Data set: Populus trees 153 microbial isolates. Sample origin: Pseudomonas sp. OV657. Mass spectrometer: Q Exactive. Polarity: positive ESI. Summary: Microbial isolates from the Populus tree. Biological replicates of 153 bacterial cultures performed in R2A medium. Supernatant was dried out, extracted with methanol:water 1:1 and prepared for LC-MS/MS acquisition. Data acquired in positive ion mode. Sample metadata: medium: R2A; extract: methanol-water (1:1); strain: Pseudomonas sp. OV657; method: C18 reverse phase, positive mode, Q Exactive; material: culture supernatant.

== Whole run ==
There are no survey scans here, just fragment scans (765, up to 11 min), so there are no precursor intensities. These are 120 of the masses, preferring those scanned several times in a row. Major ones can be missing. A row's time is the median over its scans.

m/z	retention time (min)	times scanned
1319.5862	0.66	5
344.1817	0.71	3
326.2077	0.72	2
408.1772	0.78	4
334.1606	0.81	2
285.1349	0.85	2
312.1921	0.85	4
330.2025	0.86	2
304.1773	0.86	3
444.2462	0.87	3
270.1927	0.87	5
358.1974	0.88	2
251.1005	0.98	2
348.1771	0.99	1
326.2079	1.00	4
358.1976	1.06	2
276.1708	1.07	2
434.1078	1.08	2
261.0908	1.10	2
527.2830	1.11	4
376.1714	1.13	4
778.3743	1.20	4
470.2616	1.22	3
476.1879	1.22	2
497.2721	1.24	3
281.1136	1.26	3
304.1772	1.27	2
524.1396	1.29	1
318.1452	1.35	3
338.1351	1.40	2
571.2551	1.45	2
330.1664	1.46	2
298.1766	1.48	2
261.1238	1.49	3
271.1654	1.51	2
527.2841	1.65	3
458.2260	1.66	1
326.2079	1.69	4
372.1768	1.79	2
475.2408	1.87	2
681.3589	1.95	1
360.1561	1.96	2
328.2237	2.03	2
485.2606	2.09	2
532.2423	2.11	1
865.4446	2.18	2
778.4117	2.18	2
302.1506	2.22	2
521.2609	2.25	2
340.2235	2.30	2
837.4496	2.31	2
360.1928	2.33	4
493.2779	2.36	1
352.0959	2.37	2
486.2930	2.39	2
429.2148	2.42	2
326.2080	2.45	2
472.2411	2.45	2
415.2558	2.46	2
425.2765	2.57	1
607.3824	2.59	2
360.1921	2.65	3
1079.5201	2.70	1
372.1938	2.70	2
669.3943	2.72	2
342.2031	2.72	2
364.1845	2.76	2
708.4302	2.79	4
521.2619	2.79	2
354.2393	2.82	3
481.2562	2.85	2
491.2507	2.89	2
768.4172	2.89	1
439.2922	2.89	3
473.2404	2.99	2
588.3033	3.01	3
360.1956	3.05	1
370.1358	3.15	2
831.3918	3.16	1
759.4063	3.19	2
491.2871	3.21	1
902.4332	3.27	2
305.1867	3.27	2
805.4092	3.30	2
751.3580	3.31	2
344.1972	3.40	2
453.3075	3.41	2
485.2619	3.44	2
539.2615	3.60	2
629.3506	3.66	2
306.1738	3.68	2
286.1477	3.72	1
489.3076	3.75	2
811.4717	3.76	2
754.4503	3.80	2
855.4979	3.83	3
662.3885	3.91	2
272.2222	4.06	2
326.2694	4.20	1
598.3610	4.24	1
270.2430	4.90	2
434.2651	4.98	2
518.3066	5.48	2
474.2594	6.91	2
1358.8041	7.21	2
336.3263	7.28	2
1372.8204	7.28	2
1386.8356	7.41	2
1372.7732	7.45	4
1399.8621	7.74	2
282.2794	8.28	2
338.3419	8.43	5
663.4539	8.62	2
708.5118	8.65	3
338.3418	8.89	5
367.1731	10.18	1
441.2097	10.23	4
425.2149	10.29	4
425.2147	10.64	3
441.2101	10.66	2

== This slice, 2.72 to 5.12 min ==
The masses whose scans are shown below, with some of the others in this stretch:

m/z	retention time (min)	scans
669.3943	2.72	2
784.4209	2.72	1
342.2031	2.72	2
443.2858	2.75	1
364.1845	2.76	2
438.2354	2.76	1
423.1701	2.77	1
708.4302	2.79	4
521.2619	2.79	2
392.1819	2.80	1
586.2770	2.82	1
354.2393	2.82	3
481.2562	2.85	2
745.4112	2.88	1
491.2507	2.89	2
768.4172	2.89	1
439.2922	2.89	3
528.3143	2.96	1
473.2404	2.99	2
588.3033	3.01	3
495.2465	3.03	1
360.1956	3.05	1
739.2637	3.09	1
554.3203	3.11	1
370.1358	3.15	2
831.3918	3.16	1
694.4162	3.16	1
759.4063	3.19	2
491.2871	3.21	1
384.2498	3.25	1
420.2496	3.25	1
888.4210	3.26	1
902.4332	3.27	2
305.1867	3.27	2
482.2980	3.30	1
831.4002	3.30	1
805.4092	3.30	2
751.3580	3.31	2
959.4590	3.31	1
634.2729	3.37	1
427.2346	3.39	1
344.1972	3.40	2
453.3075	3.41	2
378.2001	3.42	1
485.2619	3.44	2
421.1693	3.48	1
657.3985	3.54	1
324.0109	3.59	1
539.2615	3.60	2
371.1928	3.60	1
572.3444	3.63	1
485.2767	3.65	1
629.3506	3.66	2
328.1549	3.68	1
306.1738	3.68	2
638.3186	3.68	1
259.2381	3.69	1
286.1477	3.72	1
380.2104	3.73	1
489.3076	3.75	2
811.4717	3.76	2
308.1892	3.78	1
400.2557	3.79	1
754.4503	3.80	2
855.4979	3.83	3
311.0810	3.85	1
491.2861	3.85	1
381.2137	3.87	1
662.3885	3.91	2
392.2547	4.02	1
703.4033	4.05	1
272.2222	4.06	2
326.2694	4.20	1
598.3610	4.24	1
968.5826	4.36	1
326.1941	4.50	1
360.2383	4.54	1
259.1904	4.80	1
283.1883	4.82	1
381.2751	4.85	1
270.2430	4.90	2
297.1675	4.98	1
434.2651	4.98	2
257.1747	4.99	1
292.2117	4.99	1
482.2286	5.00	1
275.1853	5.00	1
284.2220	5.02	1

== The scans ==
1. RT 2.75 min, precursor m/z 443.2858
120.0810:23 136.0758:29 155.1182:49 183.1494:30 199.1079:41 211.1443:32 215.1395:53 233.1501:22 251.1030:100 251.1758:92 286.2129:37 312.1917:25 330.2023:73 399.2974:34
Ion C21H39N4O6+, likely [M+H]+ of C21H38N4O6; structure open. (p = 0.96). Class: Polypeptides.
Annotated peaks: 399.2974 C20H39N4O4+ loss of CO2; 330.2023 C15H28N3O5+; 312.1917 C15H26N3O4+; 286.2129 C14H28N3O3+; 251.1758 C14H23N2O2+; 233.1501 C10H21N2O4+; 215.1395 C10H19N2O3+; 211.1443 C11H19N2O2+; 199.1079 C9H15N2O3+; 183.1494 C10H19N2O+; 155.1182 C8H15N2O+; 136.0758 C8H10NO+; 120.0810 C8H10N+

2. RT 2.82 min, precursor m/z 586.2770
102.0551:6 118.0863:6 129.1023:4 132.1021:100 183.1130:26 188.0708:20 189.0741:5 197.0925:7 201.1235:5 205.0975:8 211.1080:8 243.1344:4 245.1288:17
Small ions: 132.1021 C6H14NO2+, 118.0863 C5H12NO2+, 102.0551 C4H8NO2+. No formula scored well. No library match.

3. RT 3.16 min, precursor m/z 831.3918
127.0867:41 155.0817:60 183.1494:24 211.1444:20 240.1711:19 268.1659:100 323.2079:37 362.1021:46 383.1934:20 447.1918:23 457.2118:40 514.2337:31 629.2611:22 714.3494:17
Ion formula probably C35H59N8O13S+. (p = 0.53).
Annotated peaks: 714.3494 C31H52N7O10S+; 268.1659 C13H22N3O3+; 240.1711 C12H22N3O2+; 183.1494 C10H19N2O+; 155.0817 C7H11N2O2+; 127.0867 C6H11N2O+

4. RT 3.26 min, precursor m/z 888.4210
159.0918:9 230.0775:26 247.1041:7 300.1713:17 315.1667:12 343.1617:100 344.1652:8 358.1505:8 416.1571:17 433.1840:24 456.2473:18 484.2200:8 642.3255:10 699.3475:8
Small ions: 159.0918 C10H11N2+. No formula scored well. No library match.

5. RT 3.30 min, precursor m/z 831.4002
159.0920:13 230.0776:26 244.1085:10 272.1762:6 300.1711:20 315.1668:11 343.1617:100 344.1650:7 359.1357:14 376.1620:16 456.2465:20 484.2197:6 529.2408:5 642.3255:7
Ion formula probably C40H56N8NaO10+. Another ion of the same compound would help confirm this. (p = 0.54).
Annotated peaks: 300.1711 C17H22N3O2+; 272.1762 C16H22N3O+; 244.1085 C13H14N3O2+; 230.0776 C8H12N3O5+; 159.0920 C10H11N2+

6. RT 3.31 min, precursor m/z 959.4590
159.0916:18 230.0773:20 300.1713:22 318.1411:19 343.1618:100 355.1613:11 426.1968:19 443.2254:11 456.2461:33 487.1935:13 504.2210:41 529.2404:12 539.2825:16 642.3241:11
Ion formula probably C46H67N6O16+. Another ion of the same compound would help confirm this. (p = 0.65).
Annotated peaks: 642.3241 C30H48N3O12+; 343.1618 C14H23N4O6+; 318.1411 C11H20N5O6+; 300.1713 C17H22N3O2+; 230.0773 C8H12N3O5+; 159.0916 C10H11N2+

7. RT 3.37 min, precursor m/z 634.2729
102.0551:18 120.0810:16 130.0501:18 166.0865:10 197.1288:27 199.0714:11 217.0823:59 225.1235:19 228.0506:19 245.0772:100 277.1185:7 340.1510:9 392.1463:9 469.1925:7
Ion C29H40N5O11+, likely [M+H]+ of C29H39N5O11; structure open. (p = 0.99).
Annotated peaks: 469.1925 C20H29N4O9+; 392.1463 C18H22N3O7+; 340.1510 C15H22N3O6+; 277.1185 C14H17N2O4+; 245.0772 C9H13N2O6+; 228.0506 C9H10NO6+; 225.1235 C11H17N2O3+; 217.0823 C8H13N2O5+; 199.0714 C8H11N2O4+; 197.1288 C10H17N2O2+; 166.0865 C9H12NO2+; 130.0501 C5H8NO3+; 120.0810 C8H10N+; 102.0551 C4H8NO2+

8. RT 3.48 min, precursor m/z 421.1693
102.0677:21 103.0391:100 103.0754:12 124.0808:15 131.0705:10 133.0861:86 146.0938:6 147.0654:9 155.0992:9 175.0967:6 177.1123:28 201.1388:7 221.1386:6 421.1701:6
Ion C17H26N4NaO7+, likely [M+Na]+ of C17H26N4O7; structure open. Another ion of the same compound would help confirm this. (p = 0.80).
Annotated peaks: 421.1701 C17H26N4NaO7+ (precursor); 221.1386 C10H21O5+; 201.1388 C13H17N2+; 177.1123 C8H17O4+; 175.0967 C8H15O4+; 147.0654 C6H11O4+; 146.0938 C8H13NNa+; 133.0861 C6H13O3+; 131.0705 C6H11O3+; 103.0754 C5H11O2+; 103.0391 C4H7O3+

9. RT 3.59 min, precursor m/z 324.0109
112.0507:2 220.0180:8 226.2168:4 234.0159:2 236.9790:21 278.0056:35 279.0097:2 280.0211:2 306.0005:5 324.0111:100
Formula C12H9N3O4S2 ([M+H]+), rings plus double bonds: 10. No structure assigned.
Annotated peaks: 324.0111 C12H10N3O4S2+ (precursor); 306.0005 C12H8N3O3S2+ loss of H2O; 280.0211 C11H10N3O2S2+ loss of CO2; 278.0056 C11H8N3O2S2+ loss of CH2O2; 236.9790 C9H5N2O2S2+ loss of C3H5NO2; 234.0159 C10H8N3S2+ loss of C2H2O4; 220.0180 C9H6N3O2S+; 112.0507 C4H6N3O+

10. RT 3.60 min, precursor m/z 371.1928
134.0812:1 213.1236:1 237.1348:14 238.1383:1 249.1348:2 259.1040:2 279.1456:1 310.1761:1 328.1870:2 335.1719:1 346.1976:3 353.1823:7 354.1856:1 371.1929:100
Ion C16H27N4O6+, likely [M+H]+ of C16H26N4O6; structure open. (p = 0.81).
Annotated peaks: 371.1929 C16H27N4O6+ (precursor); 353.1823 C16H25N4O5+ loss of H2O; 335.1719 C16H23N4O4+ loss of 2 H2O; 328.1870 C15H26N3O5+ loss of HNCO; 310.1761 C15H24N3O4+ loss of CH3NO2; 279.1456 C13H19N4O3+ loss of C3H8O3; 259.1040 C9H15N4O5+; 249.1348 C12H17N4O2+; 237.1348 C11H17N4O2+; 213.1236 C10H17N2O3+; 134.0812 C5H12NO3+

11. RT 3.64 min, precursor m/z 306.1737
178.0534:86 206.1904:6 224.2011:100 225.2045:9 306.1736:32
Ion formula probably C14H28NO4S+. (p = 0.54).
Annotated peaks: 306.1736 C14H28NO4S+ (precursor); 224.2011 C14H26NO+ loss of H2O3S; 206.1904 C14H24N+; 178.0534 C6H12NO3S+

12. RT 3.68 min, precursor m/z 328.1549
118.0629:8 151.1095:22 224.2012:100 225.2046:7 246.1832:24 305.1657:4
Ion formula probably C19H22NO4+. This scan alone may not settle the call. Some main peaks are unassigned, so the spectrum may be mixed.

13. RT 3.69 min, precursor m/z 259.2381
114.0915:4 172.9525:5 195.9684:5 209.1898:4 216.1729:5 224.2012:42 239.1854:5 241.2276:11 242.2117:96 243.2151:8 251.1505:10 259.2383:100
Ion C14H31N2O2+, likely [M+H]+ of C14H30N2O2; structure open. (p = 0.99).
Annotated peaks: 259.2383 C14H31N2O2+ (precursor); 242.2117 C14H28NO2+ loss of NH3; 241.2276 C14H29N2O+ loss of H2O; 224.2012 C14H26NO+ loss of H2O + NH3; 114.0915 C6H12NO+
Chance of each structure for C14H30N2O2 [M+H]+: 3-hydroxydecanoyl putrescine, CCCCCCCC(O)CC(=O)NCCCCN (in silico) 0.12; something else 0.88

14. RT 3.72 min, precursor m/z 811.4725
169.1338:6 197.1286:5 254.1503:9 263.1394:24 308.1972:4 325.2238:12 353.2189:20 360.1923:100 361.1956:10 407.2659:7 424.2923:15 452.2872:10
Ion formula probably C41H63N8O9+. (p = 0.76).
Annotated peaks: 325.2238 C16H29N4O3+; 308.1972 C16H26N3O3+; 263.1394 C14H19N2O3+; 254.1503 C12H20N3O3+; 197.1286 C10H17N2O2+; 169.1338 C9H17N2O+

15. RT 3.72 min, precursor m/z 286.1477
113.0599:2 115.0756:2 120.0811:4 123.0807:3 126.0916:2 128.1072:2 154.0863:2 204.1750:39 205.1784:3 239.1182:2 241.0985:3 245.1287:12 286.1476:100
Small ions: 128.1072 C7H14NO+, 126.0916 C7H12NO+, 123.0807 C8H11O+, 120.0811 C8H10N+, 113.0599 C6H9O2+. Ranked ion formulas (unconfirmed): C14H24NO3S+ 0.14. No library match.

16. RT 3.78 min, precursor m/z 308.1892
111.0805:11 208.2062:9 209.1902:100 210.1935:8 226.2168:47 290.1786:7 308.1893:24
Ion C14H30NO4S+, likely [M+H]+ of C14H29NO4S; structure open. (p = 0.91).
Annotated peaks: 308.1893 C14H30NO4S+ (precursor); 290.1786 C14H28NO3S+ loss of H2O; 226.2168 C14H28NO+ loss of H2O3S; 209.1902 C14H25O+; 208.2062 C14H26N+; 111.0805 C7H11O+

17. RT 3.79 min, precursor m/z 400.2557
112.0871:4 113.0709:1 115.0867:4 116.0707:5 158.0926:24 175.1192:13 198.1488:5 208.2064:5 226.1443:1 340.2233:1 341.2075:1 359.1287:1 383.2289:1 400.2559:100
Ion C18H34N5O5+, likely [M+H]+ of C18H33N5O5; structure open. (p = 0.95).
Annotated peaks: 400.2559 C18H34N5O5+ (precursor); 383.2289 C18H31N4O5+ loss of NH3; 341.2075 C17H29N2O5+ loss of CH5N3; 340.2233 C17H30N3O4+ loss of CH4N2O; 226.1443 C12H20NO3+; 208.2064 C14H26N+; 198.1488 C11H20NO2+; 175.1192 C6H15N4O2+; 158.0926 C6H12N3O2+; 116.0707 C5H10NO2+; 115.0867 C5H11N2O+; 113.0709 C5H9N2O+; 112.0871 C5H10N3+

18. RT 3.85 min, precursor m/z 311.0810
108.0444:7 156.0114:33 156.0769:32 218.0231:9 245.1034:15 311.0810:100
Neutral formula C12H14N4O4S ([M+H]+); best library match Sulfadimethoxine, SMILES N(c1cc(OC)nc(OC)n1)S(=O)(=O)c1ccc(N)cc1.
Annotated peaks: 311.0810 C12H15N4O4S+ (precursor); 245.1034 C12H13N4O2+ loss of H2O2S; 218.0231 C6H8N3O4S+ (piece *S(=O)(=O)Nc1cc(OC)nc(OC)n1); 156.0769 C6H10N3O2+ (piece *Nc1cc(OC)nc(OC)n1); 156.0114 C6H6NO2S+ (piece *S(=O)(=O)c1ccc(N)cc1); 108.0444 C6H6NO+

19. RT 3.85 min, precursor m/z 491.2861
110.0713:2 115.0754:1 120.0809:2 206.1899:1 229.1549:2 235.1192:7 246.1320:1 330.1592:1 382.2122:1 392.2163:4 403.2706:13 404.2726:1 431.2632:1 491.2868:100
Small ions: 120.0809 C8H10N+, 115.0754 C6H11O2+, 110.0713 C5H8N3+. No formula scored well. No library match.

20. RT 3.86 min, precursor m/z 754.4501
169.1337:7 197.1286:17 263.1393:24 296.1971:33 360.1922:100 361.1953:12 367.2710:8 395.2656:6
The ion is C39H60N7O8+. (p = 0.92).
Annotated peaks: 367.2710 C19H35N4O3+; 296.1971 C15H26N3O3+; 263.1393 C14H19N2O3+; 197.1286 C10H17N2O2+; 169.1337 C9H17N2O+

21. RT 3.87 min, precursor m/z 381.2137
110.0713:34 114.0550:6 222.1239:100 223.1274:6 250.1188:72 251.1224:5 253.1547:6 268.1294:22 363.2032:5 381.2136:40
Ion C18H29N4O5+, likely [M+H]+ of C18H28N4O5; structure open. (p = 0.99).
Annotated peaks: 381.2136 C18H29N4O5+ (precursor); 363.2032 C18H27N4O4+ loss of H2O; 268.1294 C12H18N3O4+; 253.1547 C13H21N2O3+; 250.1188 C12H16N3O3+; 222.1239 C11H16N3O2+; 114.0550 C5H8NO2+; 110.0713 C5H8N3+

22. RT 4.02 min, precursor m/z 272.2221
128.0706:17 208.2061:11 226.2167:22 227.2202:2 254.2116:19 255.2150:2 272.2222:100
Ion C15H30NO3+, likely [M+H]+ of C15H29NO3; structure open. (p = 0.99).
Annotated peaks: 272.2222 C15H30NO3+ (precursor); 254.2116 C15H28NO2+ loss of H2O; 226.2167 C14H28NO+ loss of CH2O2; 208.2061 C14H26N+ loss of CH2O2 + H2O; 128.0706 C6H10NO2+

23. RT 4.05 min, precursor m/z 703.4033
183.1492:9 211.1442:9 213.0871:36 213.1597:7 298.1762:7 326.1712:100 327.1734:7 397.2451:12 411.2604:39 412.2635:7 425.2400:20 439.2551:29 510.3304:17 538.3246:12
Ion C35H55N6O9+, likely [M+H]+ of C35H54N6O9; structure open. (p = 0.98).
Annotated peaks: 538.3246 C26H44N5O7+; 439.2551 C21H35N4O6+; 425.2400 C20H33N4O6+; 326.1712 C15H24N3O5+; 298.1762 C14H24N3O4+; 213.1597 C11H21N2O2+; 213.0871 C9H13N2O4+; 211.1442 C11H19N2O2+; 183.1492 C10H19N2O+

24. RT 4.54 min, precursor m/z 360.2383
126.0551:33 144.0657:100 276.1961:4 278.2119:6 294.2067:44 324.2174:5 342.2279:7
The ion is C18H34NO6+. (p = 1.00).
Annotated peaks: 342.2279 C18H32NO5+ loss of H2O; 324.2174 C18H30NO4+ loss of 2 H2O; 294.2067 C17H28NO3+; 278.2119 C17H28NO2+; 276.1961 C17H26NO2+; 144.0657 C6H10NO3+; 126.0551 C6H8NO2+

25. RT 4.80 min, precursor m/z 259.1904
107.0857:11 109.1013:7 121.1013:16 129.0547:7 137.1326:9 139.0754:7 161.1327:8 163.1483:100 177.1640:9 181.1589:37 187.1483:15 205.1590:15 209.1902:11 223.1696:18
Ion C14H27O4+, likely [M+H]+ of C14H26O4; structure open. (p = 0.99).
Annotated peaks: 223.1696 C14H23O2+ loss of 2 H2O; 205.1590 C14H21O+ loss of 3 H2O; 187.1483 C14H19+; 181.1589 C12H21O+ loss of C2H6O3; 177.1640 C13H21+; 163.1483 C12H19+; 161.1327 C12H17+; 139.0754 C8H11O2+; 137.1326 C10H17+; 129.0547 C6H9O3+; 121.1013 C9H13+; 109.1013 C8H13+; 107.0857 C8H11+

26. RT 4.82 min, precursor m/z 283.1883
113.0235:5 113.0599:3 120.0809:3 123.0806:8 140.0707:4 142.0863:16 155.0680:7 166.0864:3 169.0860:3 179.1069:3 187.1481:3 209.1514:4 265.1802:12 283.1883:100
Small ions: 120.0809 C8H10N+. No formula scored well. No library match.

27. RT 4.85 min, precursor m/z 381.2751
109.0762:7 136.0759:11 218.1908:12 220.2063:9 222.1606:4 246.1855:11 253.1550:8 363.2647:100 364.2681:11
The ion is C21H37N2O4+. (p = 0.99).
Annotated peaks: 363.2647 C21H35N2O3+ loss of H2O; 253.1550 C13H21N2O3+; 246.1855 C16H24NO+; 220.2063 C15H26N+; 218.1908 C15H24N+; 136.0759 C8H10NO+; 109.0762 C6H9N2+

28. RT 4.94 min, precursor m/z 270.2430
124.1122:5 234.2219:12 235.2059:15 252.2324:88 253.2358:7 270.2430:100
Ion C16H32NO2+, likely [M+H]+ of C16H31NO2; structure open. (p = 0.87).
Annotated peaks: 270.2430 C16H32NO2+ (precursor); 252.2324 C16H30NO+ loss of H2O; 235.2059 C16H27O+ loss of H2O + NH3; 234.2219 C16H28N+ loss of 2 H2O; 124.1122 C8H14N+
Chance of each structure for C16H31NO2 [M+H]+: CCCCCCCC1CC(O)CC2(CCCCN2)O1 (in silico) 0.12; something else 0.88

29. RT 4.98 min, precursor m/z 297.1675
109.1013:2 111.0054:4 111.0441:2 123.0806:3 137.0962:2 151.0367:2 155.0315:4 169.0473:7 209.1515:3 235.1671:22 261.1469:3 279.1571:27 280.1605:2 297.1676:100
Ion C14H26NaO5+, likely [M+Na]+ of C14H26O5; structure open. (p = 0.95).
Annotated peaks: 297.1676 C14H26NaO5+ (precursor); 279.1571 C14H24NaO4+ loss of H2O; 235.1671 C13H24NaO2+ loss of CH2O3; 209.1515 C11H22NaO2+ loss of C3H4O3; 169.0473 C6H10NaO4+; 155.0315 C5H8NaO4+; 151.0367 C6H8NaO3+; 137.0962 C9H13O+; 123.0806 C8H11O+; 111.0441 C6H7O2+; 111.0054 C3H4NaO3+; 109.1013 C8H13+

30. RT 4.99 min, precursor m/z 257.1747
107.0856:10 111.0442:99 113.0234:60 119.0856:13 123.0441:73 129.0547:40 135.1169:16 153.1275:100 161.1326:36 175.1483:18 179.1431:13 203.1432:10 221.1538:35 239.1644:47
Ion C14H25O4+, likely [M+H]+ of C14H24O4; structure open. (p = 0.90).
Annotated peaks: 239.1644 C14H23O3+ loss of H2O; 221.1538 C14H21O2+ loss of 2 H2O; 203.1432 C14H19O+ loss of 3 H2O; 179.1431 C12H19O+ loss of C2H6O3; 175.1483 C13H19+; 161.1326 C12H17+; 153.1275 C10H17O+; 135.1169 C10H15+; 129.0547 C6H9O3+; 123.0441 C7H7O2+; 119.0856 C9H11+; 113.0234 C5H5O3+; 111.0442 C6H7O2+; 107.0856 C8H11+

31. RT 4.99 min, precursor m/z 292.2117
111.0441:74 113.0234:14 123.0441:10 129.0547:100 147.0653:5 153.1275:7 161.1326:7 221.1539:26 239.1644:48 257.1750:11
Elutes with scan 29, and the two masses fit one molecule, C14H26O5, as [M+Na]+ there and [M+NH4]+ here. That would make the ion C14H30NO5+.
Annotated peaks: 257.1750 C14H25O4+ loss of H2O + NH3; 239.1644 C14H23O3+ loss of 2 H2O + NH3; 221.1539 C14H21O2+; 161.1326 C12H17+; 153.1275 C10H17O+; 147.0653 C6H11O4+; 129.0547 C6H9O3+; 123.0441 C7H7O2+; 113.0234 C5H5O3+; 111.0441 C6H7O2+

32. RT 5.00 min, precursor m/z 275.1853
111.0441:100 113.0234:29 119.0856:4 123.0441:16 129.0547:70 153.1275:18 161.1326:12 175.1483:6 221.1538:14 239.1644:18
Comes out with scan 29, and together they fit one molecule, C14H26O5, as [M+Na]+ there and [M+H]+ here. The ion is then C14H27O5+.
Annotated peaks: 239.1644 C14H23O3+ loss of 2 H2O; 221.1538 C14H21O2+ loss of 3 H2O; 175.1483 C13H19+; 161.1326 C12H17+; 153.1275 C10H17O+; 129.0547 C6H9O3+; 123.0441 C7H7O2+; 119.0856 C9H11+; 113.0234 C5H5O3+; 111.0441 C6H7O2+

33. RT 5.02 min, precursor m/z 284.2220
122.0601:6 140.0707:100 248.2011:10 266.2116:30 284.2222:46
Ion C16H30NO3+, likely [M+H]+ of C16H29NO3; structure open. (p = 0.91).
Annotated peaks: 284.2222 C16H30NO3+ (precursor); 266.2116 C16H28NO2+ loss of H2O; 248.2011 C16H26NO+ loss of 2 H2O; 140.0707 C7H10NO2+; 122.0601 C7H8NO+

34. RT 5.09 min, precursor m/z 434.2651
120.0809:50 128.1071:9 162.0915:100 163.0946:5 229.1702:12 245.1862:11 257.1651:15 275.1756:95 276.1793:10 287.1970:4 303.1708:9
Ion C23H36N3O5+, likely [M+H]+ of C23H35N3O5; structure open. (p = 0.99).
Annotated peaks: 303.1708 C17H23N2O3+; 287.1970 C14H27N2O4+; 275.1756 C16H23N2O2+; 257.1651 C16H21N2O+; 245.1862 C12H25N2O3+; 229.1702 C15H21N2+; 162.0915 C10H12NO+; 128.1071 C7H14NO+; 120.0809 C8H10N+

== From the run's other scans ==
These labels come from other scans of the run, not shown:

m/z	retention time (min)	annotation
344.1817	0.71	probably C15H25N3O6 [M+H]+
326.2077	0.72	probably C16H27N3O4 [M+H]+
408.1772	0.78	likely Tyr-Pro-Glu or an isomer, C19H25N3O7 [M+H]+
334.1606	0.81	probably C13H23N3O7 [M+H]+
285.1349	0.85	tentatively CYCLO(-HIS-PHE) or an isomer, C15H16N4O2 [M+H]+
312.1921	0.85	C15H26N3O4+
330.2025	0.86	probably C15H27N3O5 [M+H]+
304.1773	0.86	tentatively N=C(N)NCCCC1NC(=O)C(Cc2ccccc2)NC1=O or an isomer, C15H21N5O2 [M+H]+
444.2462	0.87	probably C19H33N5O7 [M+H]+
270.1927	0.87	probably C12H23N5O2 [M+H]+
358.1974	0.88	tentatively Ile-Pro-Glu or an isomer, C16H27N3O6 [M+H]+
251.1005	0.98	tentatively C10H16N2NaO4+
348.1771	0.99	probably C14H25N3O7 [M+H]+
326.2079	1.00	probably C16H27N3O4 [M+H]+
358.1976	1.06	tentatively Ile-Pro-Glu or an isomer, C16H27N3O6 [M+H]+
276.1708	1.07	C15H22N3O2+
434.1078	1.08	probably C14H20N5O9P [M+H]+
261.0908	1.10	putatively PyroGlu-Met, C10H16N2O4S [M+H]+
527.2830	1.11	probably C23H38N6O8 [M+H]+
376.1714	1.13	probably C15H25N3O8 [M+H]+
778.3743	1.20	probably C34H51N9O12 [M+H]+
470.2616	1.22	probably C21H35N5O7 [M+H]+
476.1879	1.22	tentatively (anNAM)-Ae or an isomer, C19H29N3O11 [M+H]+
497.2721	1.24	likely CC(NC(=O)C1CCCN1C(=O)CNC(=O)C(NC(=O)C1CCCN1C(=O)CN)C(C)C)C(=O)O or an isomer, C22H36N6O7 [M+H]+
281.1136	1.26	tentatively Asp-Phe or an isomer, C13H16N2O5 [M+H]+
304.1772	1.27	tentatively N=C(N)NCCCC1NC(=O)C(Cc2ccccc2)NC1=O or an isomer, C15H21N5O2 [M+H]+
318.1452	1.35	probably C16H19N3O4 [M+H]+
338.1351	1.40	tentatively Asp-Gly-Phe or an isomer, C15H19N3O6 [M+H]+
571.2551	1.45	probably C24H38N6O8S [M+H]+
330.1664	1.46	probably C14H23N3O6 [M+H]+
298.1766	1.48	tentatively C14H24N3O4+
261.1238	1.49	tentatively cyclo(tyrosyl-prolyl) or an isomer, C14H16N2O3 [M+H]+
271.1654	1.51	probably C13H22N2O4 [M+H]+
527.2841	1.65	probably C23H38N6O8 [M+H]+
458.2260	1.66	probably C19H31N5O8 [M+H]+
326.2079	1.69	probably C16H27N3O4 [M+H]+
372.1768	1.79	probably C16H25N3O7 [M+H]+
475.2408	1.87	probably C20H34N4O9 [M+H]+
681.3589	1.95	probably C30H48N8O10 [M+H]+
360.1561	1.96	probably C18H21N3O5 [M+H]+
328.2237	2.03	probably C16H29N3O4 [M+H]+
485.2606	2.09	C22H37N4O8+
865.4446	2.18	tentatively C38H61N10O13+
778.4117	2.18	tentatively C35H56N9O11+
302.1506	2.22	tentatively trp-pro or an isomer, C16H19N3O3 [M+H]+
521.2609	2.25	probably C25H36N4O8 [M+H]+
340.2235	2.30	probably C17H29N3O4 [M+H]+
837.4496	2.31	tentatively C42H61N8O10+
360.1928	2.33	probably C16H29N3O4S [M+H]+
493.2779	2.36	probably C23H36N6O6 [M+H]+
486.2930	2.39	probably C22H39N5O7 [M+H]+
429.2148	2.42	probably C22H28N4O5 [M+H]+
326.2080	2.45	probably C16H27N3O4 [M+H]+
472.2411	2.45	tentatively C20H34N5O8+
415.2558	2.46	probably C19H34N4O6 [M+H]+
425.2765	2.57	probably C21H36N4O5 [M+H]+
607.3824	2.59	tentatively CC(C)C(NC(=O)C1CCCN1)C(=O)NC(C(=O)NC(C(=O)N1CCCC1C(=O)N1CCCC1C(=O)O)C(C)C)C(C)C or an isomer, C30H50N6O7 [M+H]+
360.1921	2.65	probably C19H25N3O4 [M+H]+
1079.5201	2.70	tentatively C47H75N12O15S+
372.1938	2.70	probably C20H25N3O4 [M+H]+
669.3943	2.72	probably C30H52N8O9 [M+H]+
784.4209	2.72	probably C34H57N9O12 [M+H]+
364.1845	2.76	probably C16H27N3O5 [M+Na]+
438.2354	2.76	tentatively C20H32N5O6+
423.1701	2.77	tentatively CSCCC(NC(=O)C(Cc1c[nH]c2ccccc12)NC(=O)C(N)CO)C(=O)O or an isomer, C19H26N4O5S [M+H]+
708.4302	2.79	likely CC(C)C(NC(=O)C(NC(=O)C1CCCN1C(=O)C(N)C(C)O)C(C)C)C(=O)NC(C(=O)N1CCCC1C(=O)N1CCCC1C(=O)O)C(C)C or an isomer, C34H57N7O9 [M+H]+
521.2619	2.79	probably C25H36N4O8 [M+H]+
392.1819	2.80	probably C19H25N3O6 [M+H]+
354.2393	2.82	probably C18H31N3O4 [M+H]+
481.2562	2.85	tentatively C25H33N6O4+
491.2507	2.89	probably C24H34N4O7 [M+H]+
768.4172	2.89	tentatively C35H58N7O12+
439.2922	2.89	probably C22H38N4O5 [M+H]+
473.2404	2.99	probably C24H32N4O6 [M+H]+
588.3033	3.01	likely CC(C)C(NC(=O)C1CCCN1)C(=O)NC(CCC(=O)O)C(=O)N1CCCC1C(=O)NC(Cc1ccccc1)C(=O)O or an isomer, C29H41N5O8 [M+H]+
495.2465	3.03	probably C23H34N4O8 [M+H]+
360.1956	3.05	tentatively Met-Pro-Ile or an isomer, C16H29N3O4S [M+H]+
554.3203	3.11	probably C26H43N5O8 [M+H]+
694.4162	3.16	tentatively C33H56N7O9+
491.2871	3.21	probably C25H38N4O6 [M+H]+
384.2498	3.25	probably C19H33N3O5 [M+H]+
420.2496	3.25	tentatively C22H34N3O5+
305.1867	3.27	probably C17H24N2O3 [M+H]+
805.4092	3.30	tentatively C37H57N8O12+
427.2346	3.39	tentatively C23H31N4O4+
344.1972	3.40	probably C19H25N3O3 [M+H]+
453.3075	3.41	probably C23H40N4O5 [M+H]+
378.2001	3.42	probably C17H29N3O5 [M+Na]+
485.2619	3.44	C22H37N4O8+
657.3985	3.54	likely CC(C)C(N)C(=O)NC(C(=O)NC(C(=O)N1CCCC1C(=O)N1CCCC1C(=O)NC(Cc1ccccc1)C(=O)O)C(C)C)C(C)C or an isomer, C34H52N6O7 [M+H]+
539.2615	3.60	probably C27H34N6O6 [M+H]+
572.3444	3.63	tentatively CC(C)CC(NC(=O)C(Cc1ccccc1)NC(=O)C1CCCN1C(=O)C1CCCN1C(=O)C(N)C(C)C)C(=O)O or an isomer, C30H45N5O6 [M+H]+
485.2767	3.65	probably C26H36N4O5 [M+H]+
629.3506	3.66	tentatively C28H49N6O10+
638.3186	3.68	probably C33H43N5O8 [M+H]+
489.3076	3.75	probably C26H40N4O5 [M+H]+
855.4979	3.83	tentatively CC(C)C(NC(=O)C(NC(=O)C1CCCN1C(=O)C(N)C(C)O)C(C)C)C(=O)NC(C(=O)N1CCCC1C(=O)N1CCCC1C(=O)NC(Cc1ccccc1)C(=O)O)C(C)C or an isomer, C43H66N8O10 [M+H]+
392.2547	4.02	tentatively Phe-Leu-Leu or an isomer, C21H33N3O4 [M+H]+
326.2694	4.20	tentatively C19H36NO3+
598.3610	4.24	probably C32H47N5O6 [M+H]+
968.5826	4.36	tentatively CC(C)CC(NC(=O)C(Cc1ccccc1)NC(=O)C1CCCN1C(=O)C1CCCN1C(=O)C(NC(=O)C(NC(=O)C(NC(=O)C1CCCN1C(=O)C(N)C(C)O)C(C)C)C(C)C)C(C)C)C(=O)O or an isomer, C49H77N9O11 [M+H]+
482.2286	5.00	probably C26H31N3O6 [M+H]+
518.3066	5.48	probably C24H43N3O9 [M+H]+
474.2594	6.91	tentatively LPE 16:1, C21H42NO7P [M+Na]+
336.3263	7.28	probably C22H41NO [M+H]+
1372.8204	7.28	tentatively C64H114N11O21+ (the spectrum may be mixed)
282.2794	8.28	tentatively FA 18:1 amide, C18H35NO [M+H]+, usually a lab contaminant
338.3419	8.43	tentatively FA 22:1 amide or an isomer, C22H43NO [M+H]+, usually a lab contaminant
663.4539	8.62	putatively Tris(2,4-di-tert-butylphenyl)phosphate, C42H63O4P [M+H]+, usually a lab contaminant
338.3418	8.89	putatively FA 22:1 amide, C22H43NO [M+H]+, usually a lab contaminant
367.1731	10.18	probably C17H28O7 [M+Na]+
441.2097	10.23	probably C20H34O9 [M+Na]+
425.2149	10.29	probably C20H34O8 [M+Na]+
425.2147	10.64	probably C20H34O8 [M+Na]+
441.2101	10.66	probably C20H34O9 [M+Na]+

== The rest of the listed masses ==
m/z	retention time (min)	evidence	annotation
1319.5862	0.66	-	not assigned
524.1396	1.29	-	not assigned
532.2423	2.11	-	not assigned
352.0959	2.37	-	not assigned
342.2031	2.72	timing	probably [M+H]+ of the molecule that gives 364.1845 (C16H27N3O5)
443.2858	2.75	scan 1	probably C21H38N4O6 [M+H]+
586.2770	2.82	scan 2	not assigned
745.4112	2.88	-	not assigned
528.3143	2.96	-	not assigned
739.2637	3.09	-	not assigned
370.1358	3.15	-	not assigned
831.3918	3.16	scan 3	tentatively C35H59N8O13S+
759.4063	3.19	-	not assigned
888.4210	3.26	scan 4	not assigned
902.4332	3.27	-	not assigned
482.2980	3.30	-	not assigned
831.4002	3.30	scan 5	tentatively C40H56N8NaO10+
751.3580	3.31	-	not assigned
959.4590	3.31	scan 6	tentatively C46H67N6O16+
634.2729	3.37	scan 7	probably C29H39N5O11 [M+H]+
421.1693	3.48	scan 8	probably C17H26N4O7 [M+Na]+
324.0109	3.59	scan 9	probably C12H9N3O4S2 [M+H]+
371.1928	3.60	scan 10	probably C16H26N4O6 [M+H]+
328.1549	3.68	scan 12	tentatively C19H22NO4+ (the spectrum may be mixed)
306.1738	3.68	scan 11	tentatively C14H28NO4S+
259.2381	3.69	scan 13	probably C14H30N2O2 [M+H]+
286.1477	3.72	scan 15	not assigned
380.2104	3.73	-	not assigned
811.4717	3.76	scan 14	tentatively C41H63N8O9+
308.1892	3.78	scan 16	probably C14H29NO4S [M+H]+
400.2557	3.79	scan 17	probably C18H33N5O5 [M+H]+
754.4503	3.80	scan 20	C39H60N7O8+
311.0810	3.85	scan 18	putatively Sulfadimethoxine, C12H14N4O4S [M+H]+, often an added standard
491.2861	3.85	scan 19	not assigned
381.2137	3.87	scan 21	probably C18H28N4O5 [M+H]+
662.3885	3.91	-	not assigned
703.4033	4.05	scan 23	probably C35H54N6O9 [M+H]+
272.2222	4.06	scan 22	probably C15H29NO3 [M+H]+
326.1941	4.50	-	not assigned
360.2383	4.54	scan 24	C18H34NO6+
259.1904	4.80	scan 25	probably C14H26O4 [M+H]+
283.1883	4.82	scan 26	not assigned
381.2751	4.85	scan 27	C21H37N2O4+
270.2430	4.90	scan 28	probably C16H31NO2 [M+H]+
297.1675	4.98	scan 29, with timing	probably [M+Na]+ of the molecule that gives 275.1853 (C14H26O5)
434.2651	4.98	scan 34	probably C23H35N3O5 [M+H]+
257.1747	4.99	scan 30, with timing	probably [M+H-H2O]+ of the molecule that gives 275.1853 (C14H26O5)
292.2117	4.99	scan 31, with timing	probably [M+NH4]+ of the molecule that gives 275.1853 (C14H26O5)
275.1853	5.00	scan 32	probably C14H26O5 [M+H]+
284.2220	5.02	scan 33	probably C16H29NO3 [M+H]+
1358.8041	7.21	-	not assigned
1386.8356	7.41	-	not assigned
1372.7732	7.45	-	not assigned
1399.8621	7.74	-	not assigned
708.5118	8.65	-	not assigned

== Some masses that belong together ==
- At 2.76 min, 2 masses probably come from one molecule, C16H27N3O5: 364.1845 [M+Na]+ and 342.2031 [M+H]+.
- At 5.00 min, 4 masses probably come from one molecule, C14H26O5: 275.1853 [M+H]+, 297.1675 [M+Na]+, 292.2117 [M+NH4]+ and 257.1747 [M+H-H2O]+.